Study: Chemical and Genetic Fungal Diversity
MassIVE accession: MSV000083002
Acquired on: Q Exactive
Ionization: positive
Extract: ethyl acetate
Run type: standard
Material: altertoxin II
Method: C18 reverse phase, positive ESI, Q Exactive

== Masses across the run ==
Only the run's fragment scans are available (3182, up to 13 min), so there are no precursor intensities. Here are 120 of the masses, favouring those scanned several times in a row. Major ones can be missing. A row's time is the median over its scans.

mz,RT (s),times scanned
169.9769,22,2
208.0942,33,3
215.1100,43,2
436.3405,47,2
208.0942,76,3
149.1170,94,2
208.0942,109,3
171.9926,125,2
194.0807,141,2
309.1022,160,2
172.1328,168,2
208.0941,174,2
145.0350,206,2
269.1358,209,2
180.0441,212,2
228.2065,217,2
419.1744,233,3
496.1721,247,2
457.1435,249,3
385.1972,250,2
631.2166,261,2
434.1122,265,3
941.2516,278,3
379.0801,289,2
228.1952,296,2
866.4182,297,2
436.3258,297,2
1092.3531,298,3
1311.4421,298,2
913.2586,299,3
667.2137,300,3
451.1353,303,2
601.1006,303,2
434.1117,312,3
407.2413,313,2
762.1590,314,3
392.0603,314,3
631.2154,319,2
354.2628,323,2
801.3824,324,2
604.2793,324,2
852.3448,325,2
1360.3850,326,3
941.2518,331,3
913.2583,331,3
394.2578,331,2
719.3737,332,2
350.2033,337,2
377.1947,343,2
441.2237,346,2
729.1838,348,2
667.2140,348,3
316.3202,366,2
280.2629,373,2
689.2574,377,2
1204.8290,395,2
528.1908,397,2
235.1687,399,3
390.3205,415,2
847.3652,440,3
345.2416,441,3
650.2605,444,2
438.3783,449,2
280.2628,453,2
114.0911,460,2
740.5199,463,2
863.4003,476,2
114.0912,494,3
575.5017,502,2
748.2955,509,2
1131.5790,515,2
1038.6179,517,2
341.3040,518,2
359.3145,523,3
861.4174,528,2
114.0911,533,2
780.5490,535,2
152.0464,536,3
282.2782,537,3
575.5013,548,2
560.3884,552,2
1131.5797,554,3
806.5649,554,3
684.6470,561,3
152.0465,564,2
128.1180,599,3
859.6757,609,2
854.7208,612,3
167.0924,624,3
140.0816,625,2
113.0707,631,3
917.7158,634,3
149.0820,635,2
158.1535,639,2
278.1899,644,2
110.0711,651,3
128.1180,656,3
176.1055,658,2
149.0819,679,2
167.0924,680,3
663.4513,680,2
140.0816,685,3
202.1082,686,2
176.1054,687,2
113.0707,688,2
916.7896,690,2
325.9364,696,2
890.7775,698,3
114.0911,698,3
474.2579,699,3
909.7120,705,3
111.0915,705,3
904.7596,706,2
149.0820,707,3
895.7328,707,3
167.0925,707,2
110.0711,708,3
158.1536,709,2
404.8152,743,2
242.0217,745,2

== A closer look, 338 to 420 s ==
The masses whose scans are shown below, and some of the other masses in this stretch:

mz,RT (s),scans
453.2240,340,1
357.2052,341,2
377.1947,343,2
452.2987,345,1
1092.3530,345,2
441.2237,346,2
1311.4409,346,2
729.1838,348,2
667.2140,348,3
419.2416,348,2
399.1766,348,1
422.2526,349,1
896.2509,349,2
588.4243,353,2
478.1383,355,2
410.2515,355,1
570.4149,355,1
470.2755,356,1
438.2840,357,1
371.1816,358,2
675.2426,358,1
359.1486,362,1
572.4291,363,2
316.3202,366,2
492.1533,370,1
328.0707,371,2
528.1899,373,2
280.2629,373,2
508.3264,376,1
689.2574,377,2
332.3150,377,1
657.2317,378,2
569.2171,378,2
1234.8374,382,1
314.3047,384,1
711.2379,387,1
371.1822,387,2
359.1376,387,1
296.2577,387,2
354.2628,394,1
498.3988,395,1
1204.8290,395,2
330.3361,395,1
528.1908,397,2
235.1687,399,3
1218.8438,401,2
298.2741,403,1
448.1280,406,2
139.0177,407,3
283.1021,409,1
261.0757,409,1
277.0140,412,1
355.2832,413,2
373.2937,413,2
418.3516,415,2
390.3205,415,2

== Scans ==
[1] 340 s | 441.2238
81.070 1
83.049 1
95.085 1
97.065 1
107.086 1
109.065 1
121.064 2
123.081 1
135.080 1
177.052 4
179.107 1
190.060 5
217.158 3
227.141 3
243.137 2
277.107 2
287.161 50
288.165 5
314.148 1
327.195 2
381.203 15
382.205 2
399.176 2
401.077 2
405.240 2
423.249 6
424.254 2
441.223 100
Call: C24H34NaO6+; most likely C24H34O6 as [M+Na]+. No structure assigned. (p = 0.97).
Peaks:
- 177.052 C8H10NaO3+
- 217.158 C15H21O+
- 227.141 C14H20NaO+
- 287.161 C16H24NaO3+
- 327.195 C21H27O3+
- 381.203 C22H30NaO4+ (loss of C2H4O2)
- 441.223 precursor

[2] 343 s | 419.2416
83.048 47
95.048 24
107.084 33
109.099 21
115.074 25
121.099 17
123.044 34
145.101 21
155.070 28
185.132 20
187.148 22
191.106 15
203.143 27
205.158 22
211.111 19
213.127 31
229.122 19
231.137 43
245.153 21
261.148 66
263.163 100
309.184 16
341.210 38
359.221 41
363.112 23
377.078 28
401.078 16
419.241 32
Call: Elutes with scan 1, and the two masses fit one molecule, C24H34O6, as [M+Na]+ there and [M+H]+ here. That would make the ion C24H35O6+.
Peaks:
- 123.044 C7H7O2+
- 145.101 C11H13+
- 155.070 C8H11O3+
- 185.132 C14H17+
- 187.148 C14H19+
- 191.106 C12H15O2+
- 203.143 C14H19O+
- 205.158 C14H21O+
- 211.111 C15H15O+
- 213.127 C15H17O+
- 229.122 C15H17O2+
- 231.137 C15H19O2+
- 245.153 C16H21O2+
- 261.148 C16H21O3+
- 263.163 C16H23O3+
- 309.184 C21H25O2+
- 341.210 C22H29O3+ (loss of C2H6O3)
- 359.221 C22H31O4+ (loss of C2H4O2)
- 419.241 precursor

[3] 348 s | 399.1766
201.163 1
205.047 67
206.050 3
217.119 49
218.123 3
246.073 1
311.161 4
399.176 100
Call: C21H28NaO6+; most likely C21H28O6 as [M+Na]+. No structure assigned. (p = 0.97).
Peaks:
- 205.047 C9H10NaO4+
- 217.119 C12H18NaO2+
- 311.161 C18H24NaO3+ (loss of C3H4O3)
- 399.176 precursor

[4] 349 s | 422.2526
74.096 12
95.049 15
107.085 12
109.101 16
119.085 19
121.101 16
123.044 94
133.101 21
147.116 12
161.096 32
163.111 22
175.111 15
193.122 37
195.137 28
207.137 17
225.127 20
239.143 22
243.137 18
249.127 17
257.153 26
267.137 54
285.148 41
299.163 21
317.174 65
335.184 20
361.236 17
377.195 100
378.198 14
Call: C23H36NO6+; most likely C23H32O6 as [M+NH4]+. No structure assigned. (p = 0.97).
Peaks:
- 95.049 C6H7O+
- 107.085 C8H11+
- 109.101 C8H13+
- 119.085 C9H11+
- 121.101 C9H13+
- 123.044 C7H7O2+
- 133.101 C10H13+
- 147.116 C11H15+
- 161.096 C11H13O+
- 163.111 C11H15O+
- 175.111 C12H15O+
- 193.122 C12H17O2+
- 195.137 C12H19O2+
- 207.137 C13H19O2+
- 225.127 C16H17O+
- 243.137 C16H19O2+
- 257.153 C17H21O2+
- 317.174 C19H25O4+
- 335.184 C19H27O5+ (loss of C4H9NO)
- 361.236 C22H33O4+ (loss of CH3NO2)
- 377.195 C21H29O6+ (loss of C2H7N)

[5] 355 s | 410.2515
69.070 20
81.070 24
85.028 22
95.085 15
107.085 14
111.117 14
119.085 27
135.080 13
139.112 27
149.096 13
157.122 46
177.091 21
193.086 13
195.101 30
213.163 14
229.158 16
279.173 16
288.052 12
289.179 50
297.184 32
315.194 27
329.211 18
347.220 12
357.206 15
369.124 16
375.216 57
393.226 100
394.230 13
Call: C22H36NO6+; most likely C22H32O6 as [M+NH4]+. No structure assigned. (p = 0.98).
Peaks:
- 69.070 C5H9+
- 81.070 C6H9+
- 85.028 C4H5O2+
- 95.085 C7H11+
- 107.085 C8H11+
- 111.117 C8H15+
- 119.085 C9H11+
- 135.080 C9H11O+
- 139.112 C9H15O+
- 149.096 C10H13O+
- 157.122 C9H17O2+
- 177.091 C11H13O2+
- 193.086 C11H13O3+
- 195.101 C11H15O3+
- 213.163 C16H21+
- 229.158 C16H21O+
- 279.173 C20H23O+
- 289.179 C18H25O3+
- 297.184 C20H25O2+
- 315.194 C20H27O3+
- 329.211 C21H29O3+
- 357.206 C22H29O4+ (loss of 2 H2O + NH3)
- 375.216 C22H31O5+ (loss of H2O + NH3)
- 393.226 C22H33O6+ (loss of NH3)

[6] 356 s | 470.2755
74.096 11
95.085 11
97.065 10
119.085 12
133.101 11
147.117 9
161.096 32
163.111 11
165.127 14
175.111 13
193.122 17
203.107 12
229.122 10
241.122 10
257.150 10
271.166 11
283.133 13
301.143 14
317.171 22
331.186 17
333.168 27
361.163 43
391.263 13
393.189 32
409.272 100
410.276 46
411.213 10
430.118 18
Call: Fragments with one fitting formula: 165.127 C11H17O+, 147.117 C11H15+, 133.101 C10H13+, 119.085 C9H11+, 97.065 C6H9O+, 95.085 C7H11+, 74.096 C4H12N+.

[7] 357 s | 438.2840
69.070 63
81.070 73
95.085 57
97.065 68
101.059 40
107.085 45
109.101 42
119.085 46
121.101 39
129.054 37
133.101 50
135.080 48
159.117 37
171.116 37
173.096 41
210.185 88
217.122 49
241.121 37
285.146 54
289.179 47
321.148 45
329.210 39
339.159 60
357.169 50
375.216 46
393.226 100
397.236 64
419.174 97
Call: Ion formula probably C24H40NO6+. (p = 0.83).
Peaks:
- 69.070 C5H9+
- 81.070 C6H9+
- 95.085 C7H11+
- 97.065 C6H9O+
- 101.059 C5H9O2+
- 107.085 C8H11+
- 109.101 C8H13+
- 119.085 C9H11+
- 121.101 C9H13+
- 129.054 C6H9O3+
- 133.101 C10H13+
- 135.080 C9H11O+
- 159.117 C12H15+
- 171.116 C13H15+
- 173.096 C12H13O+
- 210.185 C13H24NO+
- 217.122 C14H17O2+
- 289.179 C18H25O3+
- 329.210 C21H29O3+
- 375.216 C22H31O5+
- 393.226 C22H33O6+ (loss of C2H7N)

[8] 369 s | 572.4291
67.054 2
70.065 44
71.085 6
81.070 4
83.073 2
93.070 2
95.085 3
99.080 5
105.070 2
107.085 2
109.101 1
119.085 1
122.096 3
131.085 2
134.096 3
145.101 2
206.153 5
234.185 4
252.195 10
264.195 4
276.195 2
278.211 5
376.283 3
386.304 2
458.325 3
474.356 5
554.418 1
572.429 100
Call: Ion formula probably C35H58NO5+. (p = 0.78).
Peaks:
- 67.054 C5H7+
- 70.065 C4H8N+
- 71.085 C5H11+
- 81.070 C6H9+
- 93.070 C7H9+
- 95.085 C7H11+
- 99.080 C6H11O+
- 107.085 C8H11+
- 122.096 C8H12N+
- 131.085 C10H11+
- 134.096 C9H12N+
- 206.153 C13H20NO+
- 234.185 C15H24NO+
- 252.195 C15H26NO2+
- 264.195 C16H26NO2+
- 278.211 C17H28NO2+
- 376.283 C23H38NO3+
- 386.304 C25H40NO2+
- 458.325 C28H44NO4+
- 474.356 C29H48NO4+ (loss of C6H10O)
- 572.429 precursor

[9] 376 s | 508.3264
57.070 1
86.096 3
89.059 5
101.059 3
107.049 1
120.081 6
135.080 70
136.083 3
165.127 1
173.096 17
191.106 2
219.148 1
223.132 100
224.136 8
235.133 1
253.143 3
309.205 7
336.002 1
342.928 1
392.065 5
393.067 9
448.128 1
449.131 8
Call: C28H46NO7+; most likely C28H42O7 as [M+NH4]+. No structure assigned. (p = 0.96).
Candidates for C28H42O7 [M+NH4]+, with the chance of each:
- CCCCOCCOCC(O)COc1ccc(C(C)(C)c2ccc(OCC(O)COC)cc2)cc1 (49%)
- other (51%)
Peaks:
- 135.080 C9H11O+
- 173.096 C12H13O+
- 223.132 C13H19O3+
- 309.205 C18H29O4+

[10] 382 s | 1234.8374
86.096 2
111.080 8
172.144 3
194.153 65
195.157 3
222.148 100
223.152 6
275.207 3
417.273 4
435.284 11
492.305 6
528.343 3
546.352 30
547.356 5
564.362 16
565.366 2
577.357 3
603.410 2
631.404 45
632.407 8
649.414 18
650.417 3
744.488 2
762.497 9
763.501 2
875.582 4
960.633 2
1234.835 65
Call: C62H112N11O14+; most likely C62H111N11O14 as [M+H]+. No structure assigned. (p = 0.90).
Candidates for C62H111N11O14 [M+H]+, with the chance of each:
- CCC(=O)CC(O)CC(C)CC(NC(=O)C1CC(C)CN1C(=O)C=CC(C)CC)C(=O)NC(C(=O)NC(C)(C)C(=O)NC(CC(C)C)C(=O)NC(CC(C)C)C(=O)NC(C)(C)C(=O)NC(C)(C)C(=O)NCCC(=O)NC(C)CCCON)C(O)C(C)C (12%)
- Leucinostatin K, CCC(=O)CC(O)CC(C)CC(NC(=O)C1CC(C)CN1C(=O)C=CC(C)CC)C(=O)NC(C(=O)NC(C)(C)C(=O)NC(CC(C)C)C(=O)NC(CC(C)C)C(=O)NC(C)(C)C(=O)NC(C)(C)C(=O)NCCC(=O)NC(C)C[N+](C)(C)[O-])C(O)C(C)C (6%)
- other (82%)
Peaks:
- 111.080 C7H11O+
- 194.153 C12H20NO+
- 222.148 C13H20NO2+
- 435.284 C24H39N2O5+
- 1234.835 precursor

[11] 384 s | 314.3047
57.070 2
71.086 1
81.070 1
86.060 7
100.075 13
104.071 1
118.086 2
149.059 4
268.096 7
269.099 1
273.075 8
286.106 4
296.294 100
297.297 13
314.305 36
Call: C19H40NO2+; most likely C19H39NO2 as [M+H]+. No structure assigned. (p = 0.89).
Peaks:
- 86.060 C4H8NO+
- 100.075 C5H10NO+
- 296.294 C19H38NO+ (loss of H2O)
- 314.305 precursor

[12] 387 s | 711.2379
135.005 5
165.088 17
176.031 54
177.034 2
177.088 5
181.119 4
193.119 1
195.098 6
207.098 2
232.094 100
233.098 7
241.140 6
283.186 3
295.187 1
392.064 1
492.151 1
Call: Ion formula probably C38H40NaO12+. (p = 0.51).
Peaks:
- 135.005 C5H4NaO3+
- 165.088 C8H14NaO2+
- 177.088 C9H14NaO2+
- 195.098 C9H16NaO3+
- 241.140 C11H22NaO4+

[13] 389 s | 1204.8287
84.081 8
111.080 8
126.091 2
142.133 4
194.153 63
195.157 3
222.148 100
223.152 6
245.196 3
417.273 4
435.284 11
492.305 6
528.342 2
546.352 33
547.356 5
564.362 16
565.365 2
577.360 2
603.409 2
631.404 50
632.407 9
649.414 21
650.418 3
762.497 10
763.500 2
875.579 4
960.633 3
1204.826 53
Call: Formula C61H109N11O13, ion [M+H]+. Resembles Leucinostatin B (N(C(=O)C(C)(C)NC(=O)C(NC(=O)C(CC(C)CC(O)CC(=O)CC)NC(=O)C1CC(C)CN1C(=O)C=CC(C)CC)C(O)C(C)C)C(CC(C)C)C(=O)NC(CC(C)C)C(=O)NC(C)(C)C(=O)NC(C)(C)C(=O)NCCC(=O)NC(C)CNC) but not peak for peak; possibly an isomer.
Peaks:
- 84.081 C5H10N+
- 111.080 C7H11O+
- 126.091 C7H12NO+
- 142.133 C7H16N3+
- 194.153 C12H20NO+
- 222.148 C13H20NO2+
- 245.196 C11H25N4O2+
- 435.284 C24H39N2O5+
- 492.305 C26H42N3O6+
- 1204.826 precursor

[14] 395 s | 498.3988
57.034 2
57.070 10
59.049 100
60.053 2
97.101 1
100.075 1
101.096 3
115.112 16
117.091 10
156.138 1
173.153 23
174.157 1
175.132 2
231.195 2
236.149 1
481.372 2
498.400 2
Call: C25H56NO8+; most likely C25H52O8 as [M+NH4]+. No structure assigned. (p = 0.96).
Candidates for C25H52O8 [M+NH4]+, with the chance of each:
- CCCCOCC(C)OCC(C)OCC(C)OCC(C)OCC(C)OCC(C)OCC(C)O (25%)
- CCCCOC(C)COC(C)COC(C)COC(C)COC(C)COC(C)COC(C)CO (7%)
- other (68%)
Peaks:
- 57.070 C4H9+
- 59.049 C3H7O+
- 115.112 C7H15O+
- 117.091 C6H13O2+
- 173.153 C10H21O2+
- 498.400 precursor

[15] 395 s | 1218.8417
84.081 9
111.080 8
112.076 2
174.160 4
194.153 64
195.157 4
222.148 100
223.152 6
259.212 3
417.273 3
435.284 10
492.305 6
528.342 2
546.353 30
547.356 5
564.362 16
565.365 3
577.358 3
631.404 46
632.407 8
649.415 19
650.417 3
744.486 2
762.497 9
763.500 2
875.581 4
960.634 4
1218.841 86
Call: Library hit: Leucinostatin A; C62H111N11O13; [M+H]+; CC(C)(NC(=O)C(CC(C)C)NC(=O)C(CC(C)C)NC(=O)C(C)(C)NC(=O)C(NC(=O)C(CC(C)CC(O)CC(=O)CC)NC(=O)C1CC(C)CN1C(=O)C=CC(C)CC)C(O)C(C)C)C(=O)NC(C)(C)C(=O)NCCC(=O)NC(C)CN(C)C. No standard was run, so an isomer is possible.
Peaks:
- 111.080 C7H11O+
- 112.076 C6H10NO+
- 174.160 C8H20N3O+
- 194.153 C12H20NO+
- 222.148 C13H20NO2+
- 417.273 C24H37N2O4+
- 435.284 C24H39N2O5+
- 1218.841 precursor

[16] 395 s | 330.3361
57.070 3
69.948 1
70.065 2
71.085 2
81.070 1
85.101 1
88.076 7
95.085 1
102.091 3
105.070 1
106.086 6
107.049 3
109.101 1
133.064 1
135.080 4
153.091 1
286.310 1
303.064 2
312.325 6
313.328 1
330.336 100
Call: The ion is C20H44NO2+. (p = 1.00).
Peaks:
- 57.070 C4H9+
- 71.085 C5H11+
- 81.070 C6H9+
- 85.101 C6H13+
- 95.085 C7H11+
- 109.101 C8H13+
- 286.310 C18H40NO+ (loss of C2H4O)
- 312.325 C20H42NO+ (loss of H2O)
- 330.336 precursor

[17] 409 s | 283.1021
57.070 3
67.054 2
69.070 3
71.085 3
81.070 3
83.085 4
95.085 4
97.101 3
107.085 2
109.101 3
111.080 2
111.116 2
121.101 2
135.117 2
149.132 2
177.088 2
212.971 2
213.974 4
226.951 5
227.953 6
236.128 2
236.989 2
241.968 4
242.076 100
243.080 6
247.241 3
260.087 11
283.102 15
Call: Tentative formulas, best first: C14H20ClN2S+, score 0.12.

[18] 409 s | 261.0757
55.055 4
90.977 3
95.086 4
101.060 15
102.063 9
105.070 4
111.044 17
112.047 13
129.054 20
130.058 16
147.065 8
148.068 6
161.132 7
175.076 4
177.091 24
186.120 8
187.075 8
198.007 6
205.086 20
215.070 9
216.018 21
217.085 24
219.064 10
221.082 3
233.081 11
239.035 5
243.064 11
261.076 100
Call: Ion formula probably C14H13O5+. (p = 0.81).
Peaks:
- 55.055 C4H7+
- 105.070 C8H9+
- 111.044 C6H7O2+
- 129.054 C6H9O3+
- 175.076 C11H11O2+ (loss of C3H2O3)
- 177.091 C11H13O2+ (loss of C3O3)
- 187.075 C12H11O2+ (loss of C2H2O3)
- 205.086 C12H13O3+ (loss of C2O2)
- 215.070 C13H11O3+ (loss of CH2O2)
- 217.085 C13H13O3+ (loss of CO2)
- 219.064 C12H11O4+ (loss of C2H2O)
- 233.081 C13H13O4+ (loss of CO)
- 243.064 C14H11O4+ (loss of H2O)
- 261.076 precursor

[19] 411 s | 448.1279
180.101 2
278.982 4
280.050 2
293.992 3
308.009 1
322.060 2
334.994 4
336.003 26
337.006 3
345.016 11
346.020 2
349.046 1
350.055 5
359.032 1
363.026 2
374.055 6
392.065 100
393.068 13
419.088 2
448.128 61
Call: Reads as metal adduct ion. (p = 0.50)

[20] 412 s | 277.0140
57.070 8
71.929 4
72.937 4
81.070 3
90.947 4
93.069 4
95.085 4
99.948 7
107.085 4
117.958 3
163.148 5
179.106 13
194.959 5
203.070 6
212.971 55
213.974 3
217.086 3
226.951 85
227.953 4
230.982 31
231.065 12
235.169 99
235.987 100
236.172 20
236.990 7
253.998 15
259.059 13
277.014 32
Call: Reads as inorganic or metal-containing ion. A better scan would help confirm this. (p = 0.78)

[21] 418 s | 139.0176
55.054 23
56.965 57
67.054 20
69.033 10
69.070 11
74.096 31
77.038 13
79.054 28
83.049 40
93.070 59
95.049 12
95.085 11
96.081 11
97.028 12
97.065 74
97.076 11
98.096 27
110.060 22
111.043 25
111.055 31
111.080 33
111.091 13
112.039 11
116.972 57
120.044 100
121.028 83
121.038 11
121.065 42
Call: Probably not a sample metabolite as such: calcium adduct ion, CaC4H7N2O+. A better scan would help confirm this. (p = 0.77)

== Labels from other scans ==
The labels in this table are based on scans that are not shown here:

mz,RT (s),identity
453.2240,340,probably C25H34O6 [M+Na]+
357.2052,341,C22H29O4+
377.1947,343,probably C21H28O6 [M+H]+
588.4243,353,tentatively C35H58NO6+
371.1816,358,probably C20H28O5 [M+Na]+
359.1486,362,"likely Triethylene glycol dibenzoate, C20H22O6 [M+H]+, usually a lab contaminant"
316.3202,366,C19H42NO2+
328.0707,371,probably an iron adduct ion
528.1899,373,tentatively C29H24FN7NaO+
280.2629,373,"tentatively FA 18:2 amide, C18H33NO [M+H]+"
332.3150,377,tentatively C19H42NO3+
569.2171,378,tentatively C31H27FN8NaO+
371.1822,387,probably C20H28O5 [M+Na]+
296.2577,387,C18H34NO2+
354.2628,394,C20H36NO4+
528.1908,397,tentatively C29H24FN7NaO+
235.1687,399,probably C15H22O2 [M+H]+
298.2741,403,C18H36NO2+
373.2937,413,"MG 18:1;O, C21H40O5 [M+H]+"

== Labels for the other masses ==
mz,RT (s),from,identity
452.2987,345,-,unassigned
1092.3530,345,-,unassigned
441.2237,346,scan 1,probably C24H34O6 [M+Na]+
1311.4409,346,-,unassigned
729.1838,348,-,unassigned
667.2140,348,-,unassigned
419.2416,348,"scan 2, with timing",probably [M+H]+ of the molecule that gives 441.2237 (C24H34O6)
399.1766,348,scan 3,probably C21H28O6 [M+Na]+
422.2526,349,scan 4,probably C23H32O6 [M+NH4]+
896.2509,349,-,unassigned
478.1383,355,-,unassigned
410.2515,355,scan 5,probably C22H32O6 [M+NH4]+
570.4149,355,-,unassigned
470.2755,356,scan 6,unassigned
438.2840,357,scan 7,tentatively C24H40NO6+
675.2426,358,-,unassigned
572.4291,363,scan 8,tentatively C35H58NO5+
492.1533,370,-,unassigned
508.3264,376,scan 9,probably C28H42O7 [M+NH4]+
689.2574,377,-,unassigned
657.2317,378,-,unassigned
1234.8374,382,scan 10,probably C62H111N11O14 [M+H]+
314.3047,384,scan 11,probably C19H39NO2 [M+H]+
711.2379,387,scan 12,tentatively C38H40NaO12+
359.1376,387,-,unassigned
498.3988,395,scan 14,probably C25H52O8 [M+NH4]+
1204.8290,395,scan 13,"tentatively Leucinostatin B or an isomer, C61H109N11O13 [M+H]+"
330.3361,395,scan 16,C20H44NO2+
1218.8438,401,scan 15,"putatively Leucinostatin A or an isomer, C62H111N11O13 [M+H]+"
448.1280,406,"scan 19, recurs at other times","probably a metal adduct ion (perhaps background, or a peak's tail)"
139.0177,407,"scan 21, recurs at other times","probably a calcium adduct ion (perhaps background, or a peak's tail)"
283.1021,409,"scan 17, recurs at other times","unassigned (perhaps background, or a peak's tail)"
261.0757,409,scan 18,tentatively C14H13O5+
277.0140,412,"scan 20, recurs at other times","probably an inorganic or metal-containing ion (perhaps background, or a peak's tail)"
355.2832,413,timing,probably [M+H-H2O]+ of the molecule that gives 373.2937 (MG 18:1;O)
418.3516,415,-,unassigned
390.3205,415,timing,probably [M+NH4]+ of the molecule that gives 373.2937 (MG 18:1;O)

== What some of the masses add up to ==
- At 346 s, 2 masses probably come from one molecule, C24H34O6: 441.2237 [M+Na]+ and 419.2416 [M+H]+.
- At 413 s, 3 masses probably come from one molecule, MG 18:1;O (C21H40O5): 373.2937 [M+H]+, 390.3205 [M+NH4]+ and 355.2832 [M+H-H2O]+.